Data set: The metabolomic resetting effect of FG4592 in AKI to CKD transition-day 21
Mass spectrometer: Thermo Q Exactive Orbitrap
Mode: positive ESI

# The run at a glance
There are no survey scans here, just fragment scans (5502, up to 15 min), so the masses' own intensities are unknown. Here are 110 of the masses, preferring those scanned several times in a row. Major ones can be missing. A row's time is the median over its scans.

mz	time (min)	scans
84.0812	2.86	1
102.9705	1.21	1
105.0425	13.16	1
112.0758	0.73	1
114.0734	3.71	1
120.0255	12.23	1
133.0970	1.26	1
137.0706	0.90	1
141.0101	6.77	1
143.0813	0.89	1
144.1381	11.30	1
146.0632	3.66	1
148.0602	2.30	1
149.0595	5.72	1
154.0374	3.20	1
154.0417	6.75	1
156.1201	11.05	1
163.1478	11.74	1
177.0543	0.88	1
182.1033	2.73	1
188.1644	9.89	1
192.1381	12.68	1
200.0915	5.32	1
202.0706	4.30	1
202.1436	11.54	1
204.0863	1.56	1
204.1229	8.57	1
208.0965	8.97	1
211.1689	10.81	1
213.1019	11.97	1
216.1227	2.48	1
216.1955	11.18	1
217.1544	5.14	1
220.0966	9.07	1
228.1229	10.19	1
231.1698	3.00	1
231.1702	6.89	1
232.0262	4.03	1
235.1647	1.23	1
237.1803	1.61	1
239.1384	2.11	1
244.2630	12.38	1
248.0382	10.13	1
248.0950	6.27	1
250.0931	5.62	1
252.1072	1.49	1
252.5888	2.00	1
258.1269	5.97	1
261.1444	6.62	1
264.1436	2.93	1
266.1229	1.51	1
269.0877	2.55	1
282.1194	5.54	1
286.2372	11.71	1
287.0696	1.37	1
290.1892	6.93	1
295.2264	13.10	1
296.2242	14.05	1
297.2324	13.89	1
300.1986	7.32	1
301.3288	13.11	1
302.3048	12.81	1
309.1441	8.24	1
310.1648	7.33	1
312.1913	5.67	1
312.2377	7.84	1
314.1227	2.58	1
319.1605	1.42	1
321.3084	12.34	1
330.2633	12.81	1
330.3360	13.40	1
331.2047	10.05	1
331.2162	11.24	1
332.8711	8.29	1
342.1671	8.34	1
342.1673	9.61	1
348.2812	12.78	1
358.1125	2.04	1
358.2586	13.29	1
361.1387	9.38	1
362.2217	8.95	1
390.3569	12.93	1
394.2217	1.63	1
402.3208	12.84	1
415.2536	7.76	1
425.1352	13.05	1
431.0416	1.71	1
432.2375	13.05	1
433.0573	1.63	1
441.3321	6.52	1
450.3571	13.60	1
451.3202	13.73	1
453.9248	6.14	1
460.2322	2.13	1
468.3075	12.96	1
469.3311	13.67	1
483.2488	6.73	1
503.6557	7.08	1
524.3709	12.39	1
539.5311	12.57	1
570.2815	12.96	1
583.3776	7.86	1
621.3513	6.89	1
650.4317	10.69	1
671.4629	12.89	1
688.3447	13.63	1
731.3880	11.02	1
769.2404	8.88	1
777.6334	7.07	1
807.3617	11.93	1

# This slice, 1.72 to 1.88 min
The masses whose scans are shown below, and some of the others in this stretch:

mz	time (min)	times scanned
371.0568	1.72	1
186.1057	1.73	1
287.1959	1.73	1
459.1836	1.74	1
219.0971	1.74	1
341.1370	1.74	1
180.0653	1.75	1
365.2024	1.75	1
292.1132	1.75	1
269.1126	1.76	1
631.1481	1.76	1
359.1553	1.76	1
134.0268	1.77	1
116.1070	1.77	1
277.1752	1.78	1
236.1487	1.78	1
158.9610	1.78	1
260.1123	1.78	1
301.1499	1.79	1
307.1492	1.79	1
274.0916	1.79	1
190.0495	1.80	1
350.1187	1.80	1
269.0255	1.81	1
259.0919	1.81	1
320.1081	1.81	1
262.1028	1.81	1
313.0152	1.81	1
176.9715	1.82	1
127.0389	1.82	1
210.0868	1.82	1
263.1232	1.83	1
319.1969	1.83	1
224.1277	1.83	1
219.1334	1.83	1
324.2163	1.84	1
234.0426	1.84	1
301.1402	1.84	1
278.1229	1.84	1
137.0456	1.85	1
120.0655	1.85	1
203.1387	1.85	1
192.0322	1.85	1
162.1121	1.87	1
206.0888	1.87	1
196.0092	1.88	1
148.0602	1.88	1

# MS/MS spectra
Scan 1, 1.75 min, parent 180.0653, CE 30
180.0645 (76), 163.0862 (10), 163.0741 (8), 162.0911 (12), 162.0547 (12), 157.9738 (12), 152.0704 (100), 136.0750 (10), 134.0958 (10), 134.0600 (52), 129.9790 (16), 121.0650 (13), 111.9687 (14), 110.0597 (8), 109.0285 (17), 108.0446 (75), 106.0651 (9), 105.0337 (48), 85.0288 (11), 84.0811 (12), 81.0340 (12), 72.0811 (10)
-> C9H10NO3+; most likely C9H9NO3 as [M+H]+. No structure assigned.
Chance of each structure for C9H9NO3 [M+H]+: Hippuric acid, O=C(O)CNC(=O)c1ccccc1, p=10%; CC1C(=O)OCc2ccc(C=O)n21, p=10%; N-(3,4-dihydroxyphenyl)prop-2-enamide, C=CC(=O)Nc1ccc(O)c(O)c1, p=4%; other, p=76%
Assigned peaks: m/z 81.0340 C5H5O+ loss of C4H5NO2; m/z 85.0288 C4H5O2+ loss of C5H5NO; m/z 105.0337 C7H5O+ loss of C2H5NO2; m/z 106.0651 C7H8N+ loss of C2H2O3; m/z 108.0446 C6H6NO+ loss of C3H4O2; m/z 109.0285 C6H5O2+ loss of C3H5NO; m/z 110.0597 C6H8NO+ loss of C3H2O2; m/z 121.0650 C8H9O+ loss of CHNO2; m/z 134.0600 C8H8NO+ loss of CH2O2; m/z 136.0750 C8H10NO+ loss of CO2; m/z 152.0704 C8H10NO2+ loss of CO; m/z 162.0547 C9H8NO2+ loss of H2O; m/z 180.0645 C9H10NO3+ (precursor)

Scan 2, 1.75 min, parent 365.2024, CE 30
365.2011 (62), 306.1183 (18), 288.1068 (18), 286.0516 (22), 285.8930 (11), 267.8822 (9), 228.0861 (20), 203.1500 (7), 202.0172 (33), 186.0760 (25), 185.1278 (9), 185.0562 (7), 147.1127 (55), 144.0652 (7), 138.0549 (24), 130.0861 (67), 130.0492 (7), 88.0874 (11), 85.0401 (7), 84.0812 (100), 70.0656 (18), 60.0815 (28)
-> Small ions: 147.1127 C6H15N2O2+, 144.0652 C6H10NO3+, 138.0549 C7H8NO2+, 88.0874 C3H10N3+, 85.0401 C3H5N2O+, 84.0812 C5H10N+, 70.0656 C4H8N+, 60.0815 C3H10N+. Formula candidates: C14H29N4O7+, score 0.25. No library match. The spectrum may be mixed.

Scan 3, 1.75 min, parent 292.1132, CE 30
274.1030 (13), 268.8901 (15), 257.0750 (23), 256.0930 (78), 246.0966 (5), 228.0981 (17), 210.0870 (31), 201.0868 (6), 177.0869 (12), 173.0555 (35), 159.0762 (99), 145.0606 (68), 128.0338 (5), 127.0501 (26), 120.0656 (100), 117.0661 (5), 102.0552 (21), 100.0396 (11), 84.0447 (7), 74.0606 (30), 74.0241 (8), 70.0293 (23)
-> C10H18N3O7+; most likely C10H17N3O7 as [M+H]+. No structure assigned.
Chance of each structure for C10H17N3O7 [M+H]+: Asp-Gly-Thr, CC(O)C(NC(=O)CNC(=O)C(N)CC(=O)O)C(=O)O, p=11%; other, p=89%
Assigned peaks: m/z 70.0293 C3H4NO+; m/z 74.0241 C2H4NO2+; m/z 74.0606 C3H8NO+; m/z 84.0447 C4H6NO+; m/z 100.0396 C4H6NO2+; m/z 102.0552 C4H8NO2+; m/z 117.0661 C4H9N2O2+; m/z 120.0656 C4H10NO3+; m/z 127.0501 C5H7N2O2+; m/z 128.0338 C5H6NO3+; m/z 145.0606 C5H9N2O3+; m/z 159.0762 C6H11N2O3+; m/z 173.0555 C6H9N2O4+; m/z 177.0869 C6H13N2O4+; m/z 201.0868 C8H13N2O4+ loss of C2H5NO3; m/z 210.0870 C9H12N3O3+; m/z 228.0981 C9H14N3O4+ loss of CH2O2 + H2O; m/z 256.0930 C10H14N3O5+ loss of 2 H2O; m/z 274.1030 C10H16N3O6+ loss of H2O

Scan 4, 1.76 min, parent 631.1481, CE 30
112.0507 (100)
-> Tentative composition C20H32N4O17P+.
Assigned peaks: m/z 112.0507 C4H6N3O+

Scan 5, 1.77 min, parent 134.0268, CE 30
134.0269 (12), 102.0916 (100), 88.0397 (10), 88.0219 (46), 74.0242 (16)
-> The ion is C4H8NO2S+. The spectrum may be mixed.

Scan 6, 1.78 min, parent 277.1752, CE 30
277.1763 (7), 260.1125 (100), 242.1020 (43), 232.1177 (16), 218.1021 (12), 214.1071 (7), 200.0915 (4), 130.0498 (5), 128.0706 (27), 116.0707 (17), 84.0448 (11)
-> The ion is C12H25N2O5+. This ion alone may not settle the call. Much of the strong signal is not assigned to this ion.

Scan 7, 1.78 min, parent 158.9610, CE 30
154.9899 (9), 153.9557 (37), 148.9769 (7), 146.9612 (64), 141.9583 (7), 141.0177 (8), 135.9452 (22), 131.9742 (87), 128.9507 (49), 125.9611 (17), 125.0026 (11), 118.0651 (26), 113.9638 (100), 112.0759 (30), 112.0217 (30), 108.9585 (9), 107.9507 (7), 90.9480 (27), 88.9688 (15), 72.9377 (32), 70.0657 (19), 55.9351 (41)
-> Likely inorganic or metal-containing ion.

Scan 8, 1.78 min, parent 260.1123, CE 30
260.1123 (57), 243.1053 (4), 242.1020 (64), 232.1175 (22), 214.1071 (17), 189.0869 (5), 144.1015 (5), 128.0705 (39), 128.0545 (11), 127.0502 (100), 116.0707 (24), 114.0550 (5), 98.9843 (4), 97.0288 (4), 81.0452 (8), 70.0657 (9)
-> The ion is C11H18NO6+. This ion alone may not settle the call.
Assigned peaks: m/z 70.0657 C4H8N+; m/z 97.0288 C5H5O2+; m/z 114.0550 C5H8NO2+; m/z 116.0707 C5H10NO2+; m/z 128.0705 C6H10NO2+; m/z 144.1015 C7H14NO2+; m/z 214.1071 C10H16NO4+ loss of CH2O2; m/z 232.1175 C10H18NO5+ loss of CO; m/z 242.1020 C11H16NO5+ loss of H2O; m/z 260.1123 C11H18NO6+ (precursor)

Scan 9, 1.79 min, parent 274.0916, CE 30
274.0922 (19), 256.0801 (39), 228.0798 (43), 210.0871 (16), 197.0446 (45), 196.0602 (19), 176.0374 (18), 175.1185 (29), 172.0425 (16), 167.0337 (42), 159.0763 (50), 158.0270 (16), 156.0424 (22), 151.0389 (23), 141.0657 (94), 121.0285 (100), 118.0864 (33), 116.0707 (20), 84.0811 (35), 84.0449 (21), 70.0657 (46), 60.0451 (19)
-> Tentative composition C11H16NO7+. The spectrum may be mixed.
Assigned peaks: m/z 60.0451 C2H6NO+; m/z 70.0657 C4H8N+; m/z 84.0449 C4H6NO+; m/z 84.0811 C5H10N+; m/z 116.0707 C5H10NO2+; m/z 118.0864 C5H12NO2+; m/z 121.0285 C7H5O2+; m/z 151.0389 C8H7O3+; m/z 156.0424 C7H8O4+•; m/z 167.0337 C8H7O4+; m/z 196.0602 C9H10NO4+ loss of C2H6O3; m/z 197.0446 C9H9O5+ loss of C2H7NO2; m/z 274.0922 C11H16NO7+ (precursor)

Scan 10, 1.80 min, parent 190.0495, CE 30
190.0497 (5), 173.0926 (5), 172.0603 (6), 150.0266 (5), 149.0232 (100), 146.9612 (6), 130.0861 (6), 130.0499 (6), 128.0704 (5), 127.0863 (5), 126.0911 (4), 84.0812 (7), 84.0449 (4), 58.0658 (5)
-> Tentative composition C10H8NO3+. The spectrum may be mixed.
Assigned peaks: m/z 149.0232 C8H5O3+ loss of C2H3N; m/z 190.0497 C10H8NO3+ (precursor)

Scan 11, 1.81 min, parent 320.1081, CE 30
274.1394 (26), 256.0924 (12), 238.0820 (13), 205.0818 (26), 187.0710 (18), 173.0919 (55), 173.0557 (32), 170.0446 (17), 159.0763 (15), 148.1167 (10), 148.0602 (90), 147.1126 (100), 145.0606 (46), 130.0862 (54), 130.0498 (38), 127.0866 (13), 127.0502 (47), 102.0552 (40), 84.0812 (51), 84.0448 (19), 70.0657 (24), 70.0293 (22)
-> Tentatively Asp-Gly-Glu, NC(CC(=O)O)C(=O)NCC(=O)NC(CCC(=O)O)C(=O)O or a related isomer (C11H17N3O8, [M+H]+).
Assigned peaks: m/z 70.0293 C3H4NO+; m/z 70.0657 C4H8N+; m/z 84.0448 C4H6NO+; m/z 84.0812 C5H10N+; m/z 102.0552 C4H8NO2+; m/z 127.0502 C5H7N2O2+; m/z 127.0866 C6H11N2O+; m/z 130.0498 C5H8NO3+; m/z 130.0862 C6H12NO2+; m/z 145.0606 C5H9N2O3+; m/z 147.1126 C6H15N2O2+; m/z 148.0602 C5H10NO4+; m/z 159.0763 C6H11N2O3+; m/z 170.0446 C7H8NO4+; m/z 173.0557 C6H9N2O4+; m/z 173.0919 C7H13N2O3+; m/z 187.0710 C7H11N2O4+; m/z 205.0818 C7H13N2O5+; m/z 238.0820 C10H12N3O4+; m/z 256.0924 C10H14N3O5+ loss of CH2O2 + H2O

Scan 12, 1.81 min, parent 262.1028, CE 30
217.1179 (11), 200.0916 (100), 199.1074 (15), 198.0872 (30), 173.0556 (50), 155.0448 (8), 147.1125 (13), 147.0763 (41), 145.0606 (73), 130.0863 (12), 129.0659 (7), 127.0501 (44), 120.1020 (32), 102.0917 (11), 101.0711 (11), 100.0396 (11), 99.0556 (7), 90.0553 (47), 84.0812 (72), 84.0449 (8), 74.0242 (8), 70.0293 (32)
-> C9H16N3O6+; most likely C9H15N3O6 as [M+H]+. No structure assigned.
Assigned peaks: m/z 70.0293 C3H4NO+; m/z 74.0242 C2H4NO2+; m/z 84.0449 C4H6NO+; m/z 84.0812 C5H10N+; m/z 90.0553 C3H8NO2+; m/z 99.0556 C4H7N2O+; m/z 100.0396 C4H6NO2+; m/z 101.0711 C4H9N2O+; m/z 102.0917 C5H12NO+; m/z 120.1020 C5H14NO2+; m/z 127.0501 C5H7N2O2+; m/z 129.0659 C5H9N2O2+; m/z 130.0863 C6H12NO2+; m/z 145.0606 C5H9N2O3+; m/z 147.0763 C5H11N2O3+; m/z 147.1125 C6H15N2O2+; m/z 155.0448 C6H7N2O3+; m/z 173.0556 C6H9N2O4+ loss of C3H7NO2; m/z 198.0872 C8H12N3O3+ loss of CH2O2 + H2O

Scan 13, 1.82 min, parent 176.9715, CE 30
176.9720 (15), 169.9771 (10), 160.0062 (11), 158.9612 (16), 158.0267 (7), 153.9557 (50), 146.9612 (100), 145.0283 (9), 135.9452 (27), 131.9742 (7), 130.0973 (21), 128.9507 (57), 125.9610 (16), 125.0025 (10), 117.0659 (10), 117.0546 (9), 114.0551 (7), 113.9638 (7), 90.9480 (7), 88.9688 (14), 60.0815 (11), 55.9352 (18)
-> Likely inorganic or metal-containing ion.

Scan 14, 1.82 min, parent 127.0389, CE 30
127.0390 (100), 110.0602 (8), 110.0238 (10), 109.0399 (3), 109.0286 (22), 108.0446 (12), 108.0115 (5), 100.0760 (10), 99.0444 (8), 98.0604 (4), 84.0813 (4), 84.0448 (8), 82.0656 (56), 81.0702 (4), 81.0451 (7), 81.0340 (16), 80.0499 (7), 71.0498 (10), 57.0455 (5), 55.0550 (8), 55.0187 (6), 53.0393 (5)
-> Tentative composition C6H7O3+.

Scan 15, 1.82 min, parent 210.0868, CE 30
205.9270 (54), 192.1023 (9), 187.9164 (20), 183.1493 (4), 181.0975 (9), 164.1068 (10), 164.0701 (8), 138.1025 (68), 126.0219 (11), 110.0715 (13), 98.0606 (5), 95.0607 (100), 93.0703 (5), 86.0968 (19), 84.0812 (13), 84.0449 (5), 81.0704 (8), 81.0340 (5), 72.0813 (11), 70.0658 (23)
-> Small ions: 138.1025 C7H12N3+, 110.0715 C5H8N3+, 95.0607 C5H7N2+, 86.0968 C5H12N+, 84.0812 C5H10N+, 81.0704 C6H9+, 72.0813 C4H10N+, 70.0658 C4H8N+. No confident formula. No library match.

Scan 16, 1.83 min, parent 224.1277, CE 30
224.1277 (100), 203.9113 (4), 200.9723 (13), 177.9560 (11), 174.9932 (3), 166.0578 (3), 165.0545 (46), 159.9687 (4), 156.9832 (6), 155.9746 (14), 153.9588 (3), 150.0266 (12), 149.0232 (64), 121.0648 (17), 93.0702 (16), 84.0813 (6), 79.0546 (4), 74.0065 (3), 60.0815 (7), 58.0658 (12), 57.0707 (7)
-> Tentative composition C12H18NO3+.

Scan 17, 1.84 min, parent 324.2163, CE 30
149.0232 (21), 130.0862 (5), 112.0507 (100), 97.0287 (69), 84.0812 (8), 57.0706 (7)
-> Tentative composition C18H30NO4+. The call may need more than this one scan.

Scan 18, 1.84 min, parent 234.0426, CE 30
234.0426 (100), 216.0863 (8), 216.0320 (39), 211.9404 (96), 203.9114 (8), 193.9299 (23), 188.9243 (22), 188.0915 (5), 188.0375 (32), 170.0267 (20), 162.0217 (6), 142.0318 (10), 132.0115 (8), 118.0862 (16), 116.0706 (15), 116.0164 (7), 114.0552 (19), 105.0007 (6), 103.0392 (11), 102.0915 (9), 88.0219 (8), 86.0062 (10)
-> Losses from the precursor: H2O to 216.0320, CH2O2 to 188.0375, CH2O2 + H2O to 170.0267. Small ions: 116.0706 C5H10NO2+, 114.0552 C5H8NO2+, 103.0392 C4H7O3+. No confident formula. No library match.

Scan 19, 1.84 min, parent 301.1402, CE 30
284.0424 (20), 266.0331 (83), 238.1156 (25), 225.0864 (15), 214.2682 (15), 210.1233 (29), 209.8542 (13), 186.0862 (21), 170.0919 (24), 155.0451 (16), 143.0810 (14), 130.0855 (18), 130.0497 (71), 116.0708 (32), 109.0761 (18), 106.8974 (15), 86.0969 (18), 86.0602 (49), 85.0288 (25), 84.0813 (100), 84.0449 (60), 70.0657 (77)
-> Small ions: 155.0451 C6H7N2O3+, 130.0497 C5H8NO3+, 116.0708 C5H10NO2+, 109.0761 C6H9N2+, 86.0969 C5H12N+, 86.0602 C4H8NO+, 85.0288 C4H5O2+, 84.0813 C5H10N+, 84.0449 C4H6NO+, 70.0657 C4H8N+. No confident formula. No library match.

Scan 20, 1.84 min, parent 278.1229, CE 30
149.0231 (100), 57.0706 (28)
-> Tentative composition C11H20NO7+.
Assigned peaks: m/z 57.0706 C4H9+; m/z 149.0231 C8H5O3+

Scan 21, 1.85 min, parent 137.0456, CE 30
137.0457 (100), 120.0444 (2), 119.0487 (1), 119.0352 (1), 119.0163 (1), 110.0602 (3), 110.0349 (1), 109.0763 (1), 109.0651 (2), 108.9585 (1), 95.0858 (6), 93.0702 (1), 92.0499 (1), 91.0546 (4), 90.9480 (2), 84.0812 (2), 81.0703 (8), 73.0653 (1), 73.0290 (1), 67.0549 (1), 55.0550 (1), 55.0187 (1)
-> The ion is C5H5N4O+.

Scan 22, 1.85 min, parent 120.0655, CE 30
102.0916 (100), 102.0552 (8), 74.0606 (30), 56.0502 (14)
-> [M+H]+ of C4H9NO3, probably threonine, CC(O)C(N)C(=O)O. The spectrum may be mixed.

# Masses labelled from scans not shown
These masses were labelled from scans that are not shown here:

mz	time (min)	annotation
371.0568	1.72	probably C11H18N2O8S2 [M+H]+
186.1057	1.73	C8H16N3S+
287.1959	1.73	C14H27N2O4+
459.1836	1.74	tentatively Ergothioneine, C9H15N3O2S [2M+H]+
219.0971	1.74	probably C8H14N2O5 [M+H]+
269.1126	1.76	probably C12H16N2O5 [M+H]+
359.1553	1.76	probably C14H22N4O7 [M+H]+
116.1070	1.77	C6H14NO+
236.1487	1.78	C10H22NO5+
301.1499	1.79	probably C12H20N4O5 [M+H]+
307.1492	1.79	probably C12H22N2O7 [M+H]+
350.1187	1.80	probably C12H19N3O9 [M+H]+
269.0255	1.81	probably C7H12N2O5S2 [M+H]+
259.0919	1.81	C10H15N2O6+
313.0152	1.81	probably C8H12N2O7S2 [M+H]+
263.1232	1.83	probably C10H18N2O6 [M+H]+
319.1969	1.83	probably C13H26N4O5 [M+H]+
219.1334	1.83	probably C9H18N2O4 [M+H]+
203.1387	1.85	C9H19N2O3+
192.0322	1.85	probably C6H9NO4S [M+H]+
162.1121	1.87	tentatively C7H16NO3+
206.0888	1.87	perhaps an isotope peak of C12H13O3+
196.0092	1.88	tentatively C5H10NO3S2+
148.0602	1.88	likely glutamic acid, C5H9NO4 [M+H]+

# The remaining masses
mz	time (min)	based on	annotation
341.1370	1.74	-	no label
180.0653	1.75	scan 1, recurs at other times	probably C9H9NO3 [M+H]+ (perhaps background, or a peak's tail)
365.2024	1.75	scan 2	no label
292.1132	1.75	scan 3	probably C10H17N3O7 [M+H]+
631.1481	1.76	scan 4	tentatively C20H32N4O17P+
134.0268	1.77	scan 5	probably C4H8NO2S+ (the spectrum may be mixed)
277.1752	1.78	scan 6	probably C12H25N2O5+ (the spectrum may be mixed)
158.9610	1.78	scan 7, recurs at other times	probably an inorganic or metal-containing ion (perhaps background, or a peak's tail)
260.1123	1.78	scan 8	probably C11H18NO6+
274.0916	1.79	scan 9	tentatively C11H16NO7+ (the spectrum may be mixed)
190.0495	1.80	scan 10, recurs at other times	tentatively C10H8NO3+ (the spectrum may be mixed) (perhaps background, or a peak's tail)
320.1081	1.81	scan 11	tentatively Asp-Gly-Glu or an isomer, C11H17N3O8 [M+H]+
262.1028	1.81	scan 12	probably C9H15N3O6 [M+H]+
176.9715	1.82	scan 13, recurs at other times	probably an inorganic or metal-containing ion (perhaps background, or a peak's tail)
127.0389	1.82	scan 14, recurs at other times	tentatively C6H7O3+ (perhaps background, or a peak's tail)
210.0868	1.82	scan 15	no label
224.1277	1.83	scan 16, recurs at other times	tentatively C12H18NO3+ (perhaps background, or a peak's tail)
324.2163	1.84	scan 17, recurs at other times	tentatively C18H30NO4+ (perhaps background, or a peak's tail)
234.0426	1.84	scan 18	no label
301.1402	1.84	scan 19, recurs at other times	no label (perhaps background, or a peak's tail)
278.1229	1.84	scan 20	tentatively C11H20NO7+
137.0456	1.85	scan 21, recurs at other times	probably C5H5N4O+ (perhaps background, or a peak's tail)
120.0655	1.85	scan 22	likely threonine, C4H9NO3 [M+H]+ (the spectrum may be mixed)